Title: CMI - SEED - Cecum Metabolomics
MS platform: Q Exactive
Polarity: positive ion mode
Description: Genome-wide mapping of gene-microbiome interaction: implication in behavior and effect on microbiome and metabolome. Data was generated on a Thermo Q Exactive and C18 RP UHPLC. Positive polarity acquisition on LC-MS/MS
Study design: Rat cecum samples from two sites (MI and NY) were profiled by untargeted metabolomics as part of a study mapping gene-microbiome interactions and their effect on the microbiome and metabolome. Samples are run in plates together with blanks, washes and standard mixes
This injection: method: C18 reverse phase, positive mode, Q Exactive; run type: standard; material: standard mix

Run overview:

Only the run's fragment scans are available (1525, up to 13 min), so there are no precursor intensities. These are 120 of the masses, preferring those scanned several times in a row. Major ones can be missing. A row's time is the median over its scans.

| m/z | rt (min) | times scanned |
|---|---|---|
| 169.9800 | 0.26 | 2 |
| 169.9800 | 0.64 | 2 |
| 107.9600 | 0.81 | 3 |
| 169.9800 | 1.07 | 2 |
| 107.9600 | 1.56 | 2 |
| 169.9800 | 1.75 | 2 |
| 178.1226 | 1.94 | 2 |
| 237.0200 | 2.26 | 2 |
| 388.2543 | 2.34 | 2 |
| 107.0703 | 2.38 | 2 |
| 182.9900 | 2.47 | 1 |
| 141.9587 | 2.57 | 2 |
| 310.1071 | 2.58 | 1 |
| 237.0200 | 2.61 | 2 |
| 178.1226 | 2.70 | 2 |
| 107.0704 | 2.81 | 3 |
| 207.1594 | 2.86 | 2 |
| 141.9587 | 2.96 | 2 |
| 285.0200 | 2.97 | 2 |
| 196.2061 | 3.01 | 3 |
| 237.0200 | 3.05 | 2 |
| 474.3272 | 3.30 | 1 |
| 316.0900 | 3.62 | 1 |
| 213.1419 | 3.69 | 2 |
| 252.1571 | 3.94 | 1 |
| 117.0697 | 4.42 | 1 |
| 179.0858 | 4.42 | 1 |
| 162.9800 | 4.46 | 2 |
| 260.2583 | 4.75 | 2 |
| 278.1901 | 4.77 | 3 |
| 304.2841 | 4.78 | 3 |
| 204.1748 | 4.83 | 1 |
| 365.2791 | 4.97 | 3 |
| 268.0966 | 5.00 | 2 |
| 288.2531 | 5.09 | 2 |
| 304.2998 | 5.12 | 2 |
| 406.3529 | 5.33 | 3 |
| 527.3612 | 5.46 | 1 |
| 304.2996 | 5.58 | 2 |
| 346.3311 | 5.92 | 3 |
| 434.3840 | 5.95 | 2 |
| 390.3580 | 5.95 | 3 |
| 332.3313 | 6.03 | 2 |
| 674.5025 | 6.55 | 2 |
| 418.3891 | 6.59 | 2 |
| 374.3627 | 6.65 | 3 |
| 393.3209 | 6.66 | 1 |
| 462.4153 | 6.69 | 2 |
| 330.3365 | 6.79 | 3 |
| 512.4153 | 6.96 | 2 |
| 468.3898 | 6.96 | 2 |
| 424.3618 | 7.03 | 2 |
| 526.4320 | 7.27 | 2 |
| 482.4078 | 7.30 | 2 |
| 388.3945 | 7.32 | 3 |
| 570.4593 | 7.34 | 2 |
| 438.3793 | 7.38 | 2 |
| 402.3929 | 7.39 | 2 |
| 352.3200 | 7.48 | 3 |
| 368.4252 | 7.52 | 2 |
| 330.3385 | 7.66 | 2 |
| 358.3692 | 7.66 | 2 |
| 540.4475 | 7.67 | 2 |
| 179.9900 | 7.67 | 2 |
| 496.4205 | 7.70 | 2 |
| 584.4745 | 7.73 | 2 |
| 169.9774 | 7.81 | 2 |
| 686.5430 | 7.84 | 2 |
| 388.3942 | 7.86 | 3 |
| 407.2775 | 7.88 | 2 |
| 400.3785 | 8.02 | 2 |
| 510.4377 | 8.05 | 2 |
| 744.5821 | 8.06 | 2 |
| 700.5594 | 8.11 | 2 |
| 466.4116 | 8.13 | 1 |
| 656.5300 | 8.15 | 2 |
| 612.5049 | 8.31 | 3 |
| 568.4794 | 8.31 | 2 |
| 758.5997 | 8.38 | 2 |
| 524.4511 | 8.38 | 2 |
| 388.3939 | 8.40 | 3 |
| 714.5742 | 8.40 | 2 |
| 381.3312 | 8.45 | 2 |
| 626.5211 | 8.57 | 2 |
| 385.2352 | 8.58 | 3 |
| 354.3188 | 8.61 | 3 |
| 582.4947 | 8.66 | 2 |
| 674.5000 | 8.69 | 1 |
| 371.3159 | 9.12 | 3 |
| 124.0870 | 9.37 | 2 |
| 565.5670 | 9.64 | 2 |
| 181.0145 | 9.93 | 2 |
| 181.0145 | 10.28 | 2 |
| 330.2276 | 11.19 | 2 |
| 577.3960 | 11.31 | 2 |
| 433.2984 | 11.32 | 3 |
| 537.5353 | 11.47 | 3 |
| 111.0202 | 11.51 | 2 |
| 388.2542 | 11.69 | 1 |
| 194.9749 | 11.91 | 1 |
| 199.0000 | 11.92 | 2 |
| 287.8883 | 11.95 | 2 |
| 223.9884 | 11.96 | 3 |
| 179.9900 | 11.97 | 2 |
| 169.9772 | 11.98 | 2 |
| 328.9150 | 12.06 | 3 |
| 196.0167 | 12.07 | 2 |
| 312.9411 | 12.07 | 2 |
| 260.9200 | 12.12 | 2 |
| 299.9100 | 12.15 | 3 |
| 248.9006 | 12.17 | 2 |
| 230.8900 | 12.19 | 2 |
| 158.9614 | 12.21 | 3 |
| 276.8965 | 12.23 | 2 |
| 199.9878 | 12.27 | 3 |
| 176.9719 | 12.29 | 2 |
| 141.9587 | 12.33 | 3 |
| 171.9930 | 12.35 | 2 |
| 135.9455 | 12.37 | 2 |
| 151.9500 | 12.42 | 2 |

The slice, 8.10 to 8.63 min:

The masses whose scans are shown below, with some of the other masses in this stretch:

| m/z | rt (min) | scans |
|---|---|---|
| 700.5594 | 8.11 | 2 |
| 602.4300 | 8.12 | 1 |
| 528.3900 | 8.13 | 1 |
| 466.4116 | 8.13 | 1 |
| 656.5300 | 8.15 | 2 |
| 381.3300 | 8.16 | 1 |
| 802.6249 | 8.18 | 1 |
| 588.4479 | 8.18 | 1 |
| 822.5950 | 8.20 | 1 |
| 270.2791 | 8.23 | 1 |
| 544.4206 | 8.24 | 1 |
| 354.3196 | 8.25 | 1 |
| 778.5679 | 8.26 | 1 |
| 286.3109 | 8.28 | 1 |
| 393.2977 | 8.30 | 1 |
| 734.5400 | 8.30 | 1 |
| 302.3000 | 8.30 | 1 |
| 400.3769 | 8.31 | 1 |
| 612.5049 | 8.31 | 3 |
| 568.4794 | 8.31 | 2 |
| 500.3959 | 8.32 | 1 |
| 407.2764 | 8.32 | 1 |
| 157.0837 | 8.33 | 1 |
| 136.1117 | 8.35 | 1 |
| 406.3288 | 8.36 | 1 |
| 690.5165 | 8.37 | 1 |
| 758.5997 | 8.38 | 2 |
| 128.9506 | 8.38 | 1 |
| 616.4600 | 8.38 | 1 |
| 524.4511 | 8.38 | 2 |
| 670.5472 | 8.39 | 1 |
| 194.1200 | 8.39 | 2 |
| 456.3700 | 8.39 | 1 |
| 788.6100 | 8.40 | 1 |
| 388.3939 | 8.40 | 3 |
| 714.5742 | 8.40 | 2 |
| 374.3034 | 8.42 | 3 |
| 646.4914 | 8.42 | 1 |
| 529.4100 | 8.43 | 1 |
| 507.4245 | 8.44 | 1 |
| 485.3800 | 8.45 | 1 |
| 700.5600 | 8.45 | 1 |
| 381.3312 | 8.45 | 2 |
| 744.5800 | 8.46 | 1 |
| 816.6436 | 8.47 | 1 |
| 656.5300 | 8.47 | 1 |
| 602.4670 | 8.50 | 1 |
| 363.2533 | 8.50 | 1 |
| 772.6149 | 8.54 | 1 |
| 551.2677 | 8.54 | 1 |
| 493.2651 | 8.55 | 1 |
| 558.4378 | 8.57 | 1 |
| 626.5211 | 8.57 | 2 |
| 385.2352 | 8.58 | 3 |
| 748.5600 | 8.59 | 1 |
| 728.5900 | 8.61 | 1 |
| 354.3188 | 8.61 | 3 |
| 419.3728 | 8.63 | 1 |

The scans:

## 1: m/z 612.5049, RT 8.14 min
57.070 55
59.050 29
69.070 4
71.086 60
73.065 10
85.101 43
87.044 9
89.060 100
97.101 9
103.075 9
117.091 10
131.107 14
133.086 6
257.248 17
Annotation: [M+NH4]+ of C32H66O9; a weak lead is CCCCCCCCCCCCOCCOCCOCCOCCOCCOCCOCCOCCOCCCC or something close to it.
Peak assignments: 257.248: C16H33O2+; 131.107: C7H15O2+; 117.091: C6H13O2+; 103.075: C5H11O2+; 97.101: C7H13+; 87.044: C4H7O2+; 85.101: C6H13+; 73.065: C4H9O+; 71.086: C5H11+; 69.070: C5H9+; 59.050: C3H7O+; 57.070: C4H9+

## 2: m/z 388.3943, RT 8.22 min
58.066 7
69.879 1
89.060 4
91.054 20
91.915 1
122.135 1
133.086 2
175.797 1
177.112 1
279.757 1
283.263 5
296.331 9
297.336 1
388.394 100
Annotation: Candidate ion formulas, none certain: C27H50N+ 0.68. Assuming C27H50N+: fragments: 296.331 C20H42N+, 91.054 C7H7+, 58.066 C3H8N+.

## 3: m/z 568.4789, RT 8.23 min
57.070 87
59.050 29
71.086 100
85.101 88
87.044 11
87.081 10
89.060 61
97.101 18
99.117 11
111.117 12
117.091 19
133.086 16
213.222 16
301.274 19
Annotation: Likely formula C30H62O8 ([M+NH4]+, ion C30H66NO8+). Class: Organooxygen compounds.
Peak assignments: 301.274: C18H37O3+; 213.222: C14H29O+; 117.091: C6H13O2+; 111.117: C8H15+; 99.117: C7H15+; 97.101: C7H13+; 87.081: C5H11O+; 87.044: C4H7O2+; 85.101: C6H13+; 71.086: C5H11+; 59.050: C3H7O+; 57.070: C4H9+

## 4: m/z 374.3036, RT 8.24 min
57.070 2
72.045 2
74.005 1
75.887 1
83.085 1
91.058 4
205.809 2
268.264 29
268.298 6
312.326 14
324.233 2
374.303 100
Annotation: Low-mass fragments fit 72.045 C3H6NO+, 57.070 C4H9+.

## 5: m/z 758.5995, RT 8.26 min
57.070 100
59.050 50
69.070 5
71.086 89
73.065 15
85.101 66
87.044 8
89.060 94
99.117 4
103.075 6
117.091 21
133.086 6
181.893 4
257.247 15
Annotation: Likely formula C39H80O12 ([M+NH4]+, ion C39H84NO12+).
Peak assignments: 257.247: C16H33O2+; 133.086: C6H13O3+; 117.091: C6H13O2+; 103.075: C5H11O2+; 99.117: C7H15+; 89.060: C4H9O2+; 87.044: C4H7O2+; 85.101: C6H13+; 73.065: C4H9O+; 71.086: C5H11+; 69.070: C5H9+; 59.050: C3H7O+; 57.070: C4H9+
Candidates for C39H80O12 [M+NH4]+, with the chance of each: CCCCCCCCCCCCOCC(C)OCC(C)OCC(C)OCC(C)OCC(C)OCCOCCOCCOCCOCCOCCO, p=49%; none of these, p=51%

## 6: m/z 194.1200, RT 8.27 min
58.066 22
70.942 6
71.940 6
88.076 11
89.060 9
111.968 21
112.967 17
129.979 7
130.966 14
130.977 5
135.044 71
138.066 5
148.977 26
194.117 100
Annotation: Likely formula C11H15NO2 ([M+H]+, ion C11H16NO2+).
Peak assignments: 194.117: C11H16NO2+ (precursor); 135.044: C8H7O2+ (loss of C3H9N); 88.076: C4H10NO+; 58.066: C3H8N+
Candidates for C11H15NO2 [M+H]+, with the chance of each: Butyl 4-aminobenzoate, CCCCOC(=O)c1ccc(N)cc1, p=7%; CNC(C)Cc1cccc(C(=O)O)c1 (in silico), p=3%; 1,3-Benzodioxolylbutanamine, CCC(N)Cc1ccc2c(c1)OCO2, p=3%; none of these, p=87%

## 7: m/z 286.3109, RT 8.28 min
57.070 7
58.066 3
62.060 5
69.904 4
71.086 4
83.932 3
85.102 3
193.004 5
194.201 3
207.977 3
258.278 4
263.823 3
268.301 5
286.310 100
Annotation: Likely formula C18H39NO ([M+H]+, ion C18H40NO+).
Peak assignments: 286.310: C18H40NO+ (precursor); 268.301: C18H38N+ (loss of H2O); 85.102: C6H13+; 71.086: C5H11+; 62.060: C2H8NO+; 58.066: C3H8N+; 57.070: C4H9+

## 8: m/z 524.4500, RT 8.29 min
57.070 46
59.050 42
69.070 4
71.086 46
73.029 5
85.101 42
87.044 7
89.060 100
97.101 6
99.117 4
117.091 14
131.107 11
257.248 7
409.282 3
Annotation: Likely formula C28H58O7 ([M+NH4]+, ion C28H62NO7+).
Peak assignments: 257.248: C16H33O2+; 131.107: C7H15O2+; 117.091: C6H13O2+; 97.101: C7H13+; 87.044: C4H7O2+; 85.101: C6H13+; 73.029: C3H5O2+; 71.086: C5H11+; 69.070: C5H9+; 59.050: C3H7O+; 57.070: C4H9+
Candidates for C28H58O7 [M+NH4]+, with the chance of each: CCCCCCCCCCCCOCC(C)OCC(C)OCC(C)OCC(C)OCCOCCO, p=16%; none of these, p=84%

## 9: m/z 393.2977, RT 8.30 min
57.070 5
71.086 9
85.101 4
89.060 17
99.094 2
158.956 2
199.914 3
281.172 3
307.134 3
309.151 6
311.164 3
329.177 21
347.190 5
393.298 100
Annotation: Low-mass fragments fit 89.060 C4H9O2+, 85.101 C6H13+, 71.086 C5H11+, 57.070 C4H9+.

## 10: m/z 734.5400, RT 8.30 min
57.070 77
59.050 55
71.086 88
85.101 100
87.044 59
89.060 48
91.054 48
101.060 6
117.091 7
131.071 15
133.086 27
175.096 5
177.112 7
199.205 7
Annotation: Candidate ion formulas, none certain: C39H76NO11+ 0.64. Assuming C39H76NO11+: assigned product ions: 199.205 C13H27O+, 175.096 C8H15O4+, 131.071 C6H11O3+, 117.091 C6H13O2+, 101.060 C5H9O2+, 91.054 C7H7+, 87.044 C4H7O2+, 85.101 C6H13+, 71.086 C5H11+, 59.050 C3H7O+, 57.070 C4H9+.

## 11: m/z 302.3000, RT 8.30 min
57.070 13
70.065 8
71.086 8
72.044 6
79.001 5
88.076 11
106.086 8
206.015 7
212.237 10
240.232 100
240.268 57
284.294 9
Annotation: Low-mass fragments fit 88.076 C4H10NO+, 72.044 C3H6NO+, 71.086 C5H11+, 70.065 C4H8N+, 57.070 C4H9+.

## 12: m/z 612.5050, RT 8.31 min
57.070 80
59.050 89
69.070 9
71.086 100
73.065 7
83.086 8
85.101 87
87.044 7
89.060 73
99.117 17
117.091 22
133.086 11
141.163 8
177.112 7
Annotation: [M+NH4]+ of C32H66O9; a weak lead is CCCCCCCCCCCCOCC(C)OCC(C)OCC(C)OCC(C)OCCOCCOCCOCCO or something close to it.
Peak assignments: 141.163: C10H21+; 117.091: C6H13O2+; 99.117: C7H15+; 87.044: C4H7O2+; 85.101: C6H13+; 83.086: C6H11+; 73.065: C4H9O+; 71.086: C5H11+; 69.070: C5H9+; 59.050: C3H7O+; 57.070: C4H9+

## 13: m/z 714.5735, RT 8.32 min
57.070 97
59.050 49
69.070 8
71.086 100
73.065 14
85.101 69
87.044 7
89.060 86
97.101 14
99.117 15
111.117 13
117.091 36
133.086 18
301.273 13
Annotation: Likely formula C37H76O11 ([M+NH4]+, ion C37H80NO11+). Class: Organooxygen compounds.
Peak assignments: 301.273: C18H37O3+; 117.091: C6H13O2+; 111.117: C8H15+; 99.117: C7H15+; 97.101: C7H13+; 87.044: C4H7O2+; 85.101: C6H13+; 73.065: C4H9O+; 71.086: C5H11+; 69.070: C5H9+; 59.050: C3H7O+; 57.070: C4H9+

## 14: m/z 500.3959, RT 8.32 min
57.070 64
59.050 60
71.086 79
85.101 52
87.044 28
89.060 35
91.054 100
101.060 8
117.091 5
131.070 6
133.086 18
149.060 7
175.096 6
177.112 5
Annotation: Low-mass fragments fit 133.086 C6H13O3+, 131.070 C6H11O3+, 117.091 C6H13O2+, 101.060 C5H9O2+, 91.054 C7H7+, 89.060 C4H9O2+, 87.044 C4H7O2+, 85.101 C6H13+, 71.086 C5H11+, 59.050 C3H7O+, 57.070 C4H9+. Candidate ion formulas, none certain: C28H54NO6+ 0.42.

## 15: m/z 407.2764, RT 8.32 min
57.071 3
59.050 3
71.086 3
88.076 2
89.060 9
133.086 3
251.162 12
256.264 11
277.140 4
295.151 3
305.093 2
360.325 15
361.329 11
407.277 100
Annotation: Low-mass fragments fit 133.086 C6H13O3+, 89.060 C4H9O2+, 88.076 C4H10NO+, 71.086 C5H11+, 59.050 C3H7O+.

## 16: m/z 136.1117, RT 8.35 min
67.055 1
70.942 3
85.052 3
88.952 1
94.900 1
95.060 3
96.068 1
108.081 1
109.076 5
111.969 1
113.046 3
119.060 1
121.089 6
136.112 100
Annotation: The ion is C9H14N+.

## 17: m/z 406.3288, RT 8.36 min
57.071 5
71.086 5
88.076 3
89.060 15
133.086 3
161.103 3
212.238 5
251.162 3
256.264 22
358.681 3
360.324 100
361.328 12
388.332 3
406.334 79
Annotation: Precursor loses CH2O2 to 360.324. Low-mass fragments fit 89.060 C4H9O2+, 71.086 C5H11+, 57.071 C4H9+. Candidate ion formulas, none certain: C23H45NNaO3+ 0.10.

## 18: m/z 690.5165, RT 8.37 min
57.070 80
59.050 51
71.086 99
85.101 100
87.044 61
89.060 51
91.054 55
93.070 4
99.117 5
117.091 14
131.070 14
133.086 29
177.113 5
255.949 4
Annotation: Low-mass fragments fit 133.086 C6H13O3+, 131.070 C6H11O3+, 117.091 C6H13O2+, 91.054 C7H7+, 89.060 C4H9O2+, 87.044 C4H7O2+, 85.101 C6H13+, 71.086 C5H11+, 59.050 C3H7O+, 57.070 C4H9+. Candidate ion formulas, none certain: C37H72NO10+ 0.25.

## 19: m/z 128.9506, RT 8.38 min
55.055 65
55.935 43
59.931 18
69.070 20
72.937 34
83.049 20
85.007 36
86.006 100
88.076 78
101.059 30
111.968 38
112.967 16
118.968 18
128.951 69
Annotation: Reads as inorganic or metal-containing ion. A better scan would help confirm this.

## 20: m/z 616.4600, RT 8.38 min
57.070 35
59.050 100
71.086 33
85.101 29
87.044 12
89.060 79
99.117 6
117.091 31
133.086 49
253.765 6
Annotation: [M+NH4]+ of C30H62O11; best candidate, uncertain: PPG (10), CC(O)COC(C)COC(C)COC(C)COC(C)COC(C)COC(C)COC(C)COC(C)COC(C)CO.
Peak assignments: 133.086: C6H13O3+; 117.091: C6H13O2+; 99.117: C7H15+; 89.060: C4H9O2+; 87.044: C4H7O2+; 85.101: C6H13+; 71.086: C5H11+; 59.050: C3H7O+; 57.070: C4H9+
Candidates for C30H62O11 [M+NH4]+, with the chance of each: PPG (10), CC(O)COC(C)COC(C)COC(C)COC(C)COC(C)COC(C)COC(C)COC(C)COC(C)CO, p=59%; none of these, p=41%

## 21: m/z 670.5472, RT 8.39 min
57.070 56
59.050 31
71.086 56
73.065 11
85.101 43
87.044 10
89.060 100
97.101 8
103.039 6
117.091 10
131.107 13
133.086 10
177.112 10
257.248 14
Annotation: Likely formula C35H72O10 ([M+NH4]+, ion C35H76NO10+).
Peak assignments: 257.248: C16H33O2+; 131.107: C7H15O2+; 117.091: C6H13O2+; 103.039: C4H7O3+; 97.101: C7H13+; 87.044: C4H7O2+; 85.101: C6H13+; 73.065: C4H9O+; 71.086: C5H11+; 59.050: C3H7O+; 57.070: C4H9+
Candidates for C35H72O10 [M+NH4]+, with the chance of each: CCCCCCCCCCCCOCC(C)OCC(C)OCC(C)OCC(C)OCC(C)OCCOCCOCCOCCO, p=7%; CCCCCCCCCCCCOCCOCCOCCOCCOCCOCCOCCOCCOCCOCCCCC, p=7%; CCCCCCCCCCCCOCCOCCOCCOCCOC(C)COC(C)COC(C)COC(C)COC(C)CO, p=5%; CCCCCCCCCCCCOCCOCCOCCOCCOCCOCCOCCOCCOCCOCC(C)CC, p=5%; none of these, p=76%

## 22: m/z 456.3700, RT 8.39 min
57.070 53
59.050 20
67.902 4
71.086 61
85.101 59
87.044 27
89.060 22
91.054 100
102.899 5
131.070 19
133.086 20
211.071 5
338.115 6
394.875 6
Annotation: Low-mass fragments fit 133.086 C6H13O3+, 131.070 C6H11O3+, 91.054 C7H7+, 89.060 C4H9O2+, 87.044 C4H7O2+, 85.101 C6H13+, 71.086 C5H11+, 59.050 C3H7O+, 57.070 C4H9+.

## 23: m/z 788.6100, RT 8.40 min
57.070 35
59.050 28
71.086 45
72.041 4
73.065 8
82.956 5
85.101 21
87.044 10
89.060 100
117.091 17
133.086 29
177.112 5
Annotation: Likely formula C40H82O13 ([M+NH4]+, ion C40H86NO13+).
Peak assignments: 177.112: C8H17O4+; 133.086: C6H13O3+; 117.091: C6H13O2+; 89.060: C4H9O2+; 87.044: C4H7O2+; 85.101: C6H13+; 73.065: C4H9O+; 71.086: C5H11+; 59.050: C3H7O+; 57.070: C4H9+
Candidates for C40H82O13 [M+NH4]+, with the chance of each: CCCCCCCCCCCCOCC(C)OCC(C)OCC(C)OCC(C)OCCOCCOCCOCCOCCOCCOCCOCCO (in silico), p=17%; CCCCCCCCCCCCCCCCOCCOCCOCCOCCOCCOCCOCCOCCOCCOCCOCCOCCO, p=3%; none of these, p=80%

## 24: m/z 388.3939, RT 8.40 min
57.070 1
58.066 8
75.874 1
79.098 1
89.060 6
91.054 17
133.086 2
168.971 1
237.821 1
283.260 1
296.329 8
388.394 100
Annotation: [M]+ of C27H50N; a weak lead is N-Benzyldimethylstearyl ammonium, CCCCCCCCCCCCCCCCCC[N+](C)(C)Cc1ccccc1 or something close to it. A better scan would help confirm this.
Peak assignments: 388.394: C27H50N+ (precursor); 91.054: C7H7+; 58.066: C3H8N+; 57.070: C4H9+
Candidates for C27H50N [M]+, with the chance of each: N-Benzyldimethylstearyl ammonium, CCCCCCCCCCCCCCCCCC[N+](C)(C)Cc1ccccc1, p=25%; none of these, p=75%

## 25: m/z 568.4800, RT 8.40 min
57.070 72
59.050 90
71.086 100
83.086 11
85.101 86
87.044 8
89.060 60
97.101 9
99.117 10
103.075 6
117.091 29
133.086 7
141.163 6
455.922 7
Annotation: [M+NH4]+ of C30H62O8; a weak lead is CCCCCCCCCCCCOCC(C)OCC(C)OCC(C)OCC(C)OCCOCCOCCO or something close to it. Class: Organooxygen compounds.
Peak assignments: 141.163: C10H21+; 117.091: C6H13O2+; 103.075: C5H11O2+; 99.117: C7H15+; 97.101: C7H13+; 87.044: C4H7O2+; 85.101: C6H13+; 83.086: C6H11+; 71.086: C5H11+; 59.050: C3H7O+; 57.070: C4H9+
Candidates for C30H62O8 [M+NH4]+, with the chance of each: CCCCCCCCCCCCOCC(C)OCC(C)OCC(C)OCC(C)OCCOCCOCCO, p=22%; CCCCCCCCCCCCCOCC(C)OCC(C)OCC(C)OCCOCCOCCOCCO, p=14%; none of these, p=64%

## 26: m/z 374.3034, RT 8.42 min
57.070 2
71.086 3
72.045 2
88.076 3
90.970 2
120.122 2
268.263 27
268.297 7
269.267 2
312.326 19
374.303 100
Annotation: Low-mass fragments fit 88.076 C4H10NO+, 72.045 C3H6NO+, 71.086 C5H11+, 57.070 C4H9+.

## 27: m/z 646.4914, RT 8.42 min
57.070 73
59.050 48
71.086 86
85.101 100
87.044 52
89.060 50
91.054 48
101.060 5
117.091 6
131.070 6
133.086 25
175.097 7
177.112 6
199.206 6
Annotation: Low-mass fragments fit 133.086 C6H13O3+, 131.070 C6H11O3+, 117.091 C6H13O2+, 91.054 C7H7+, 89.060 C4H9O2+, 87.044 C4H7O2+, 85.101 C6H13+, 71.086 C5H11+, 59.050 C3H7O+, 57.070 C4H9+.

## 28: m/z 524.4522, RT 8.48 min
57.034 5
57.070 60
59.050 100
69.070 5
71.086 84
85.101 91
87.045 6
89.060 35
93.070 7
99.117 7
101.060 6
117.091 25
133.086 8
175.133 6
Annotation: Likely formula C28H58O7 ([M+NH4]+, ion C28H62NO7+).
Peak assignments: 175.133: C9H19O3+; 117.091: C6H13O2+; 101.060: C5H9O2+; 99.117: C7H15+; 93.070: C7H9+; 87.045: C4H7O2+; 85.101: C6H13+; 71.086: C5H11+; 69.070: C5H9+; 59.050: C3H7O+; 57.070: C4H9+; 57.034: C3H5O+
Candidates for C28H58O7 [M+NH4]+, with the chance of each: CCCCCCCCCCCCOCC(C)OCC(C)OCC(C)OCC(C)OCCOCCO, p=12%; CCCCCCCCCCOCC(C)OCC(C)OCC(C)OCC(C)OCC(C)OCC(C)O (in silico), p=9%; none of these, p=79%

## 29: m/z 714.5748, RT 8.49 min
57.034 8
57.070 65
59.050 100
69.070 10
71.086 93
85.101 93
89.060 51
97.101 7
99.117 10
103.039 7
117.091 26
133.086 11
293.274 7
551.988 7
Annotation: Likely formula C37H76O11 ([M+NH4]+, ion C37H80NO11+).
Peak assignments: 117.091: C6H13O2+; 103.039: C4H7O3+; 99.117: C7H15+; 97.101: C7H13+; 85.101: C6H13+; 71.086: C5H11+; 69.070: C5H9+; 59.050: C3H7O+; 57.070: C4H9+; 57.034: C3H5O+
Candidates for C37H76O11 [M+NH4]+, with the chance of each: CCCCCCCCCCCCCOCC(C)OCC(C)OCC(C)OCC(C)OCCOCCOCCOCCOCCOCCO, p=43%; CCCCCCCCCCCCCCOCC(C)OCC(C)OCC(C)OCCOCCOCCOCCOCCOCCOCCO, p=5%; none of these, p=52%

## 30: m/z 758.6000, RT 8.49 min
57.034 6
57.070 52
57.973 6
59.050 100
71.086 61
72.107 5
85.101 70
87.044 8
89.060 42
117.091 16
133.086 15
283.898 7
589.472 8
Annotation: Likely formula C39H80O12 ([M+NH4]+, ion C39H84NO12+).
Peak assignments: 133.086: C6H13O3+; 117.091: C6H13O2+; 89.060: C4H9O2+; 87.044: C4H7O2+; 85.101: C6H13+; 71.086: C5H11+; 59.050: C3H7O+; 57.070: C4H9+; 57.034: C3H5O+
Candidates for C39H80O12 [M+NH4]+, with the chance of each: CCCCCCCCCCCCOCC(C)OCC(C)OCC(C)OCC(C)OCC(C)OCCOCCOCCOCCOCCOCCO, p=49%; none of these, p=51%

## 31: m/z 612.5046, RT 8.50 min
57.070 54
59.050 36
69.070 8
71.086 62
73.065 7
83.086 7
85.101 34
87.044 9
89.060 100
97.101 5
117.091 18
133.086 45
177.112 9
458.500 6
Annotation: [M+NH4]+ of C32H66O9; a weak lead is CCCCCCCCCCCCOCCOCCOCCOCCOCCOCCOCCOCCOCCCC or something close to it. Class: Organooxygen compounds.
Peak assignments: 117.091: C6H13O2+; 97.101: C7H13+; 87.044: C4H7O2+; 85.101: C6H13+; 83.086: C6H11+; 73.065: C4H9O+; 71.086: C5H11+; 69.070: C5H9+; 59.050: C3H7O+; 57.070: C4H9+

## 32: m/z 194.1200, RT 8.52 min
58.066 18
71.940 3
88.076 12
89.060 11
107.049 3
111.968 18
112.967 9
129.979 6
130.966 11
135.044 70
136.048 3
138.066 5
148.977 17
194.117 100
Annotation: Likely formula C11H15NO2 ([M+H]+, ion C11H16NO2+).
Peak assignments: 194.117: C11H16NO2+ (precursor); 135.044: C8H7O2+ (loss of C3H9N); 88.076: C4H10NO+; 58.066: C3H8N+

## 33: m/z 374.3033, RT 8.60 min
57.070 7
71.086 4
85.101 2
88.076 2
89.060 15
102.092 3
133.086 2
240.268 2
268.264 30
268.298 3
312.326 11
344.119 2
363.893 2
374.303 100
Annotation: Low-mass fragments fit 133.086 C6H13O3+, 102.092 C5H12NO+, 89.060 C4H9O2+, 88.076 C4H10NO+, 85.101 C6H13+, 71.086 C5H11+, 57.070 C4H9+.

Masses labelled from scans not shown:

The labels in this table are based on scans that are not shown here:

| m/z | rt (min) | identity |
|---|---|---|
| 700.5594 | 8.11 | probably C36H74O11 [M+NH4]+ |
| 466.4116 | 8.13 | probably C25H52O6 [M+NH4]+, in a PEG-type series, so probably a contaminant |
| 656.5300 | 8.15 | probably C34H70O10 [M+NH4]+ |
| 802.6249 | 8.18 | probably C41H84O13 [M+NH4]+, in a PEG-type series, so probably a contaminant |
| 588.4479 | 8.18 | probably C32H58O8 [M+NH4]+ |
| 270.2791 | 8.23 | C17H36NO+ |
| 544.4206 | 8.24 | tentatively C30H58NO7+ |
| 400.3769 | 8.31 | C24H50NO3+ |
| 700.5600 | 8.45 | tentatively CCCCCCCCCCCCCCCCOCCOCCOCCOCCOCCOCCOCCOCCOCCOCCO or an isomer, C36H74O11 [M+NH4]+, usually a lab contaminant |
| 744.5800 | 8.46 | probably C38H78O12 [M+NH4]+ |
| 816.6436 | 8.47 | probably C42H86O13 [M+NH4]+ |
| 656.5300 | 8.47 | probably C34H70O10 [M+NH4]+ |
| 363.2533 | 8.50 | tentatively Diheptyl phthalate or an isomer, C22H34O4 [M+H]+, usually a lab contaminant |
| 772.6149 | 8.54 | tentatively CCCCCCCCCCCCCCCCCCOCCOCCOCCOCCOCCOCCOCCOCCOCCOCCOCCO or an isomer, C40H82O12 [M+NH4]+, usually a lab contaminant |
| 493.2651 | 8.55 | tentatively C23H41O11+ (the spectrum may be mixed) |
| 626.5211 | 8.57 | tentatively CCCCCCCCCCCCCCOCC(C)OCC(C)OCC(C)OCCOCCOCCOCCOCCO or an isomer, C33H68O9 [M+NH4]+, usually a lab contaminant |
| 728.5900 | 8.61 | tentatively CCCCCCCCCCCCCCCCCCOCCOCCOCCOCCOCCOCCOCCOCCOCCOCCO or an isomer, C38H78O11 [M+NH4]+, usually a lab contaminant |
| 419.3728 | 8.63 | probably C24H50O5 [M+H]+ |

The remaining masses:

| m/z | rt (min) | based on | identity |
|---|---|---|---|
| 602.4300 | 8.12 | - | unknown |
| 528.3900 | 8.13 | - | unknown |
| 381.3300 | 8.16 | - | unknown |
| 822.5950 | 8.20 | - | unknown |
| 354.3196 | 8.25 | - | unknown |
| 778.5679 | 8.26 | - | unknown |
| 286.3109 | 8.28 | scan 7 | probably C18H39NO [M+H]+ |
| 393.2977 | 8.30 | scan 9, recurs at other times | unknown (perhaps background, or a peak's tail) |
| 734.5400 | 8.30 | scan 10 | unknown |
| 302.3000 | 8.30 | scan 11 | unknown |
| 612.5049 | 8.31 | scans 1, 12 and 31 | tentatively CCCCCCCCCCCCOCCOCCOCCOCCOCCOCCOCCOCCOCCCC or an isomer, C32H66O9 [M+NH4]+, usually a lab contaminant |
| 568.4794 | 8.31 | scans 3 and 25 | tentatively CCCCCCCCCCCCOCC(C)OCC(C)OCC(C)OCC(C)OCCOCCOCCO or an isomer, C30H62O8 [M+NH4]+, usually a lab contaminant |
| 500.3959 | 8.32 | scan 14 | unknown |
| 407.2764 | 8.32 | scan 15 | unknown |
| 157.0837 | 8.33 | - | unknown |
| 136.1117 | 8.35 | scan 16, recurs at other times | probably C9H14N+ (perhaps background, or a peak's tail) |
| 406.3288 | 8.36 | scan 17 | unknown |
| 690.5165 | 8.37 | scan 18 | unknown |
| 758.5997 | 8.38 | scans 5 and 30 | probably C39H80O12 [M+NH4]+, in a PEG-type series, so probably a contaminant |
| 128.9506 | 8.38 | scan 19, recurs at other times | probably an inorganic or metal-containing ion (perhaps background, or a peak's tail) |
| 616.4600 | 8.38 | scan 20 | tentatively PPG (10), C30H62O11 [M+NH4]+, usually a lab contaminant |
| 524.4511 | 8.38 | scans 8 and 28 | probably C28H58O7 [M+NH4]+ |
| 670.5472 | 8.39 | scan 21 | probably C35H72O10 [M+NH4]+, in a PEG-type series, so probably a contaminant |
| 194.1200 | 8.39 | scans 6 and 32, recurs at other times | probably C11H15NO2 [M+H]+ (perhaps background, or a peak's tail) |
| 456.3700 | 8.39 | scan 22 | unknown |
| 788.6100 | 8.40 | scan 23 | probably C40H82O13 [M+NH4]+ |
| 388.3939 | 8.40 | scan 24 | tentatively N-Benzyldimethylstearyl ammonium or an isomer, C27H50N [M]+, usually a lab contaminant |
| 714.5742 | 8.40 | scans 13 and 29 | probably C37H76O11 [M+NH4]+, in a PEG-type series, so probably a contaminant |
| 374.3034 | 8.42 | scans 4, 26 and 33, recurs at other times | unknown (perhaps background, or a peak's tail) |
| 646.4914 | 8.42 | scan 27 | unknown |
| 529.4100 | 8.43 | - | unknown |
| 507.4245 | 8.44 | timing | probably [M+H]+ of the molecule that gives 524.4511 (C28H58O7) |
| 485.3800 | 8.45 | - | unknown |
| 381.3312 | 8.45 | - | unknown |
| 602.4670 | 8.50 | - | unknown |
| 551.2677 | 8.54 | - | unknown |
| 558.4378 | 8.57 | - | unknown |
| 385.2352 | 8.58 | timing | probably [M+Na]+ of the molecule that gives 363.2533 (tentatively Diheptyl phthalate or an isomer), usually a lab contaminant |
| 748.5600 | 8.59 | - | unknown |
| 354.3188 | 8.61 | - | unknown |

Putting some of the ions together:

- At 8.38 min, 2 masses probably come from one molecule, C28H58O7: 524.4511 [M+NH4]+ and 507.4245 [M+H]+.
- At 8.50 min, 2 masses probably come from one molecule, tentatively Diheptyl phthalate or an isomer (C22H34O4), usually a lab contaminant: 363.2533 [M+H]+ and 385.2352 [M+Na]+.